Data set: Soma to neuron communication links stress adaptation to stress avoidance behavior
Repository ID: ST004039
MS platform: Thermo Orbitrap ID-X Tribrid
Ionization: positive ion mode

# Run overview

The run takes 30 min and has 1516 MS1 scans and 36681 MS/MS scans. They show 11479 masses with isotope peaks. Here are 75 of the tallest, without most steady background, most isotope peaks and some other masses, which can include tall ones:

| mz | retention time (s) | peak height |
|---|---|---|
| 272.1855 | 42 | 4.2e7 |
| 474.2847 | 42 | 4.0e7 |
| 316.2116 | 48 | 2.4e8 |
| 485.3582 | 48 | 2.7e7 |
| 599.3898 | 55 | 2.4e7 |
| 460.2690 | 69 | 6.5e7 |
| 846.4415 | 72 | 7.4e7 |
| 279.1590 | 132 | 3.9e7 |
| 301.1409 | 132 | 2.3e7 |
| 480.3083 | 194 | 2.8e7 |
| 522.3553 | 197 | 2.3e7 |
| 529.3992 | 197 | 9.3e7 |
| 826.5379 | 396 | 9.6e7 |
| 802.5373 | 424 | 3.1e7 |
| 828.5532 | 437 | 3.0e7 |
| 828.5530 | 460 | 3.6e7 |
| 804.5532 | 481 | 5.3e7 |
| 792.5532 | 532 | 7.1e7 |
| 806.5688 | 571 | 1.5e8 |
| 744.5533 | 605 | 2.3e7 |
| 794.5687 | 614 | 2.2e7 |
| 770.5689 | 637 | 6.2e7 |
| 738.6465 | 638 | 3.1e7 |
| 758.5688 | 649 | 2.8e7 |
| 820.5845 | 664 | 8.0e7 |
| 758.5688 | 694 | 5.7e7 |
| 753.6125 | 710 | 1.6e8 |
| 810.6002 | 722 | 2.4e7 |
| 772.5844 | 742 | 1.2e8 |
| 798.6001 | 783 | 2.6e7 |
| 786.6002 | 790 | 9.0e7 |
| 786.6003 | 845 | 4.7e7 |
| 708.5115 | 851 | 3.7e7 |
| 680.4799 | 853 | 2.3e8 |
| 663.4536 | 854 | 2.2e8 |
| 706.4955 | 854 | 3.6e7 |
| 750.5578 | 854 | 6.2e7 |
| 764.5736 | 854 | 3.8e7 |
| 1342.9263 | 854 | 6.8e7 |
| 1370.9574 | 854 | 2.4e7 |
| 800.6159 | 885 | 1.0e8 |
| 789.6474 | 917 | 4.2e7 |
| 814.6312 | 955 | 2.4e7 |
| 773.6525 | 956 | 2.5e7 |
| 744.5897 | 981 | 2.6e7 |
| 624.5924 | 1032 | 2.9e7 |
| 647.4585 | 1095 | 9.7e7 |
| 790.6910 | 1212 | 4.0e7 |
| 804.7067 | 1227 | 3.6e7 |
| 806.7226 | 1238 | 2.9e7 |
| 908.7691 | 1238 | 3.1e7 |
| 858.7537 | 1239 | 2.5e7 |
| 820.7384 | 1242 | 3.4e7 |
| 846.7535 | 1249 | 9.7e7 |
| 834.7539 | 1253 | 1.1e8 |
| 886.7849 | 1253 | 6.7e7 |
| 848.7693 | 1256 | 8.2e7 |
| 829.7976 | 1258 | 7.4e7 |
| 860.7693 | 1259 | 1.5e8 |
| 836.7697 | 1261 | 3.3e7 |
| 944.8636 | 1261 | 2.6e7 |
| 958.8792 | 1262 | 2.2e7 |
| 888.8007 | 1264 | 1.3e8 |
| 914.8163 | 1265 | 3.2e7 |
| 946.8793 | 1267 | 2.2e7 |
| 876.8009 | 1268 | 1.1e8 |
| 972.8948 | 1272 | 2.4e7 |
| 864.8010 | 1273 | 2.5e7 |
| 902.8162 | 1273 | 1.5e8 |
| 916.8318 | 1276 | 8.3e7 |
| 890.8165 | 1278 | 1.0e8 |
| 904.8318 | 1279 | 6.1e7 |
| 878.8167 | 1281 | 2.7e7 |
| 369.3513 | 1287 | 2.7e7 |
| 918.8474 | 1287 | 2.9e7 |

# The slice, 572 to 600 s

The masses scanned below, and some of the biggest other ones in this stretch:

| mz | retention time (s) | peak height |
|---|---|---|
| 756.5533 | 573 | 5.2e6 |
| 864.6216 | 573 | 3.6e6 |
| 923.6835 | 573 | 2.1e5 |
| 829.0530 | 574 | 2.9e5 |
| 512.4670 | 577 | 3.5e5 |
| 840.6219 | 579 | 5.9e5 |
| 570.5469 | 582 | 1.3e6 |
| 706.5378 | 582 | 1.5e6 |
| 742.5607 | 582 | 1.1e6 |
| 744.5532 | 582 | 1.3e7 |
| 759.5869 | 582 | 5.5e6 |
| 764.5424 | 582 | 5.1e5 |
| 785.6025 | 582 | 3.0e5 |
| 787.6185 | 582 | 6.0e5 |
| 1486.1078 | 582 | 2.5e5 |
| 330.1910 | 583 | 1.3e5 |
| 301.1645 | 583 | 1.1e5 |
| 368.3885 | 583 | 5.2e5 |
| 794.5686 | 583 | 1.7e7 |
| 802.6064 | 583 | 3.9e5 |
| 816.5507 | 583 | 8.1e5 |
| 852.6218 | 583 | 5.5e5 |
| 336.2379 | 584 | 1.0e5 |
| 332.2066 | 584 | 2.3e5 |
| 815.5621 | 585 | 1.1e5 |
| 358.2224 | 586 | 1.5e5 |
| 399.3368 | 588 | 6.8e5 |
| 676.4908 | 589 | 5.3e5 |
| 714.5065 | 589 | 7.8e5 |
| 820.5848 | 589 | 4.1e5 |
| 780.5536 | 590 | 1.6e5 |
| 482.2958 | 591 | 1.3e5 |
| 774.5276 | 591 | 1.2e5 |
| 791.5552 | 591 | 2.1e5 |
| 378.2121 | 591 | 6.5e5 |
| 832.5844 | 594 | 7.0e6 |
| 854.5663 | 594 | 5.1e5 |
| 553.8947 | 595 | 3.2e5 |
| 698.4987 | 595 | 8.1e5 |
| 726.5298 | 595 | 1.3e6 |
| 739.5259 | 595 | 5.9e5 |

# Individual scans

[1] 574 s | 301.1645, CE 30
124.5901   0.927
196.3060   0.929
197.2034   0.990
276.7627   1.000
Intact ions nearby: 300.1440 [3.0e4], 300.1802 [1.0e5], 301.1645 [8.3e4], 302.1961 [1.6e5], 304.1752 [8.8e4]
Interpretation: Best ion formula, uncertain: C15H25O6+. Another ion of the same compound would help confirm this. Some main peaks are unassigned, so the spectrum may be mixed.

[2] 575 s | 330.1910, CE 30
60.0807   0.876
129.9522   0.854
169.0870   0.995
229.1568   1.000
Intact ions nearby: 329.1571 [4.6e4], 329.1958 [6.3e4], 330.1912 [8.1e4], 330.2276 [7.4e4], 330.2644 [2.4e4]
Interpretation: Best ion formula, uncertain: C16H28NO6+. This scan alone may not settle the call. The spectrum may be mixed.

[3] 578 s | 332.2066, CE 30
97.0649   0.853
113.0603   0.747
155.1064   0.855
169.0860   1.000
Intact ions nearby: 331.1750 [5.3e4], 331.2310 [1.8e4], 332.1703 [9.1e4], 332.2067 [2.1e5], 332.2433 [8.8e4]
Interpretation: Ion formula C16H30NO6+; adduct and structure open. Confidence 0.92.
Peak formulas, by exact mass: m/z 97.0649 C6H9O+; m/z 113.0603 C6H9O2+; m/z 155.1064 C9H15O2+; m/z 169.0860 C9H13O3+

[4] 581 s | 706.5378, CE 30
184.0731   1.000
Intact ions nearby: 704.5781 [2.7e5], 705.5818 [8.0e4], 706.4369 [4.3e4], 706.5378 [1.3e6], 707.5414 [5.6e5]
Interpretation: [M+H]+ of PC 30:0, C38H76NO8P. Confidence 0.93.
Peak formulas, by exact mass: m/z 184.0731 C5H15NO4P+

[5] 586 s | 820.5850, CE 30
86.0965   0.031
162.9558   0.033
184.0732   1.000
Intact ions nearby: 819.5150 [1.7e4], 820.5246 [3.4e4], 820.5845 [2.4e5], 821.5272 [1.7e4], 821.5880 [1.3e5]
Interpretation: Ion formula C47H83NO8P+; adduct and structure open. Confidence 0.99. Likely class: Glycerophospholipids.
Peak formulas, by exact mass: m/z 184.0732 C5H15NO4P+

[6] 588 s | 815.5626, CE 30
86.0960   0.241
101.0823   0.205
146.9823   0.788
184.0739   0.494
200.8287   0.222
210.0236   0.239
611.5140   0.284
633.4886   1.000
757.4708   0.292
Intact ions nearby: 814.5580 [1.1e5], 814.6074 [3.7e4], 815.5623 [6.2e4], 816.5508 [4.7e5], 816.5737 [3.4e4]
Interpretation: Best ion formula, uncertain: C44H81NO10P+. What was isolated is the M+1 isotope of that ion. Confidence 0.71.

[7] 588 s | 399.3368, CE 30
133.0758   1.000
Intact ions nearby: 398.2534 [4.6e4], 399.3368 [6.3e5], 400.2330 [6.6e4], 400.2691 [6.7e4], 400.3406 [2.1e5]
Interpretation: Ion formula C26H43N2O+; adduct and structure open. Confidence 0.97.
Peak formulas, by exact mass: m/z 133.0758 C8H9N2+

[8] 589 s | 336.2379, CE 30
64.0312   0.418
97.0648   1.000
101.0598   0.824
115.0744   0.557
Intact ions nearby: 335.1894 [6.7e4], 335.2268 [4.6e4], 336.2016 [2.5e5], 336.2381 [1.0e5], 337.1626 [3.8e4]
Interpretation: Ion formula C16H34NO6+; adduct and structure open. Confidence 0.99.
Peak formulas, by exact mass: m/z 64.0312 C5H4+•; m/z 97.0648 C6H9O+; m/z 101.0598 C5H9O2+; m/z 115.0744 C6H11O2+

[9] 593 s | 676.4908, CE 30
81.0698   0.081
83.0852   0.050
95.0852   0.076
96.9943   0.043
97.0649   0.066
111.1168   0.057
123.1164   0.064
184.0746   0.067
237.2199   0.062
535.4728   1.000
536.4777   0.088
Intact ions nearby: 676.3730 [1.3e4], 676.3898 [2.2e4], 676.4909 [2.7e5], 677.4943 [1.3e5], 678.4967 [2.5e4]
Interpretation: Ion formula C36H71NO8P+; adduct and structure open. Confidence 1.00. Likely class: Glycerophospholipids.
Peak formulas, by exact mass: m/z 81.0698 C6H9+; m/z 83.0852 C6H11+; m/z 95.0852 C7H11+; m/z 97.0649 C6H9O+; m/z 111.1168 C8H15+; m/z 123.1164 C9H15+; m/z 184.0746 C12H10NO+; m/z 237.2199 C16H29O+; m/z 535.4728 C34H63O4+

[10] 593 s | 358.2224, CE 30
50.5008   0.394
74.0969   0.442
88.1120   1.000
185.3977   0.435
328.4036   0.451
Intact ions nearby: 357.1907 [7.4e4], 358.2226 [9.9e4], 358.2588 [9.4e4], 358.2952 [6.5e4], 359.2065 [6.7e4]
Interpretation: Best ion formula, uncertain: C18H32NO6+. Another ion of the same compound would help confirm this. Confidence 0.68. The spectrum may be mixed.
Peak formulas, by exact mass: m/z 74.0969 C4H12N+; m/z 88.1120 C5H14N+

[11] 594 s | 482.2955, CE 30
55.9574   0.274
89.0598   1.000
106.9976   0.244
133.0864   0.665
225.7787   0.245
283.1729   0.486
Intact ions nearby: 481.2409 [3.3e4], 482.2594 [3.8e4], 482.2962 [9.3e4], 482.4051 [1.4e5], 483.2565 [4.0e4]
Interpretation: Best ion formula, uncertain: C22H44NO10+. Confidence 0.71. The spectrum may be mixed.
Peak formulas, by exact mass: m/z 89.0598 C4H9O2+; m/z 106.9976 C2H3O5+; m/z 133.0864 C6H13O3+

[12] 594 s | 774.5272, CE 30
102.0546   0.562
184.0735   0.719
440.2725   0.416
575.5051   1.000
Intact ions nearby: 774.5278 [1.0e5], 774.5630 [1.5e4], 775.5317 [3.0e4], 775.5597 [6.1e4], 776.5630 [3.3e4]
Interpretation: C41H77NO10P+; most likely C41H76NO10P as [M+H]+. No structure assigned. Confidence 0.72.
Peak formulas, by exact mass: m/z 102.0546 C4H8NO2+; m/z 184.0735 C5H15NO4P+; m/z 575.5051 C40H65NO+•
Possible structures for C41H76NO10P [M+H]+ (probability): 0.17 CCCCCC=CCC=CCCCCCCCC(=O)OC(COC(=O)CCCCCCCCCCCCCCC)COP(=O)(O)OCCNCC(=O)O; 0.83 other

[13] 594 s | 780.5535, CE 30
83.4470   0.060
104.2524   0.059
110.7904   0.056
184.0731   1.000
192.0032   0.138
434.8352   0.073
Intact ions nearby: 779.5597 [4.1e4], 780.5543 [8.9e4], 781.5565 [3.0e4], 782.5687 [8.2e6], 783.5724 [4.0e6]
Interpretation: C44H79NO8P+; most likely C44H78NO8P as [M+H]+. No structure assigned. Confidence 0.89.
Peak formulas, by exact mass: m/z 184.0731 C5H15NO4P+

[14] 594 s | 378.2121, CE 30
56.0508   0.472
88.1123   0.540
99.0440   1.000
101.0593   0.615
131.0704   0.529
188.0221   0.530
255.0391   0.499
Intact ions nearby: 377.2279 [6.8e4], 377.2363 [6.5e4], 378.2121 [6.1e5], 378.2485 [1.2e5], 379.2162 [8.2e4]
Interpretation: Best ion formula, uncertain: C17H32NO8+. This scan alone may not settle the call. Confidence 0.71.
Peak formulas, by exact mass: m/z 88.1123 C5H14N+; m/z 99.0440 C5H7O2+; m/z 101.0593 C5H9O2+; m/z 131.0704 C6H11O3+

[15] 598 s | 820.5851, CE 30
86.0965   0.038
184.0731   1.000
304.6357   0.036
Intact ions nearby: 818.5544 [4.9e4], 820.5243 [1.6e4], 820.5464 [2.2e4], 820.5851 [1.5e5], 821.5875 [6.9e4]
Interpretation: C47H83NO8P+; most likely C47H82NO8P as [M+H]+. No structure assigned. Confidence 0.97. Likely class: Glycerophospholipids.
Peak formulas, by exact mass: m/z 184.0731 C5H15NO4P+

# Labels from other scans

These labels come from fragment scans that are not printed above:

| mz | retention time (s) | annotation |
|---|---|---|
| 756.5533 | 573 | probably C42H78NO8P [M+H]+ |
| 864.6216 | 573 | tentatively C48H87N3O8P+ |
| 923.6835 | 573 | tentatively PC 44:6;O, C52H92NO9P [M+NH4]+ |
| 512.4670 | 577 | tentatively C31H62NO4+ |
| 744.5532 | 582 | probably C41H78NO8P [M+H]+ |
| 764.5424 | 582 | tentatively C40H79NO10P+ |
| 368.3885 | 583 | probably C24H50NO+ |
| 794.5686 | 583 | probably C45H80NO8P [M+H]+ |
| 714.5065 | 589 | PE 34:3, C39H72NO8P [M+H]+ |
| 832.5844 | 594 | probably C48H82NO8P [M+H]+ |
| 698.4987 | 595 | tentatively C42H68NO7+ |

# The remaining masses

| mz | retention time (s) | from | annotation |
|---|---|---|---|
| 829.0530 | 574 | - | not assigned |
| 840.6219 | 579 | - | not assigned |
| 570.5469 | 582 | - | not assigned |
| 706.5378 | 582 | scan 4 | PC 30:0, C38H76NO8P [M+H]+ |
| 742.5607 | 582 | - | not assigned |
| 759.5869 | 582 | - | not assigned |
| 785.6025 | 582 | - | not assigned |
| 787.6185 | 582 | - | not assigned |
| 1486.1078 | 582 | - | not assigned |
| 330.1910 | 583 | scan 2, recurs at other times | tentatively C16H28NO6+ (the spectrum may be mixed) (perhaps background, or a peak's tail) |
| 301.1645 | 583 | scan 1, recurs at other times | tentatively C15H25O6+ (the spectrum may be mixed) (perhaps background, or a peak's tail) |
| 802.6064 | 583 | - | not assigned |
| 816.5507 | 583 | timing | probably [M+Na]+ of the molecule that gives 794.5686 (C45H80NO8P) |
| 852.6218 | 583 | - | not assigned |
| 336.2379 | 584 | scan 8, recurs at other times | C16H34NO6+ (perhaps background, or a peak's tail) |
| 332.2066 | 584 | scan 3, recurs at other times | C16H30NO6+ (perhaps background, or a peak's tail) |
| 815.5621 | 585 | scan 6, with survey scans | probably an isotope peak of 814.5586 |
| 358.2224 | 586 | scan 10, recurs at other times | tentatively C18H32NO6+ (the spectrum may be mixed) (perhaps background, or a peak's tail) |
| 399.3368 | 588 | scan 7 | C26H43N2O+ |
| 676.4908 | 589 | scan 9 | C36H71NO8P+ |
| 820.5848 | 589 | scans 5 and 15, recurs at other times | probably C47H82NO8P [M+H]+ (perhaps background, or a peak's tail) |
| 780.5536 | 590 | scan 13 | probably C44H78NO8P [M+H]+ |
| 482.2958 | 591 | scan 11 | tentatively C22H44NO10+ (the spectrum may be mixed) |
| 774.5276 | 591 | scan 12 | probably C41H76NO10P [M+H]+ |
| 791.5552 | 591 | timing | probably [M+NH4]+ of the molecule that gives 774.5276 (C41H76NO10P) |
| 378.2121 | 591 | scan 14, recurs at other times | tentatively C17H32NO8+ (perhaps background, or a peak's tail) |
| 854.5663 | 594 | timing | probably [M+Na]+ of the molecule that gives 832.5844 (C48H82NO8P) |
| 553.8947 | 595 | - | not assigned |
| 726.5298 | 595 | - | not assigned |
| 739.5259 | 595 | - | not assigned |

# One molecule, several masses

- At 583 s, 2 masses probably come from one molecule, C45H80NO8P: 794.5686 [M+H]+ and 816.5507 [M+Na]+.
- At 591 s, 2 masses probably come from one molecule, C41H76NO10P: 774.5276 [M+H]+ and 791.5552 [M+NH4]+.
- At 594 s, 2 masses probably come from one molecule, C48H82NO8P: 832.5844 [M+H]+ and 854.5663 [M+Na]+.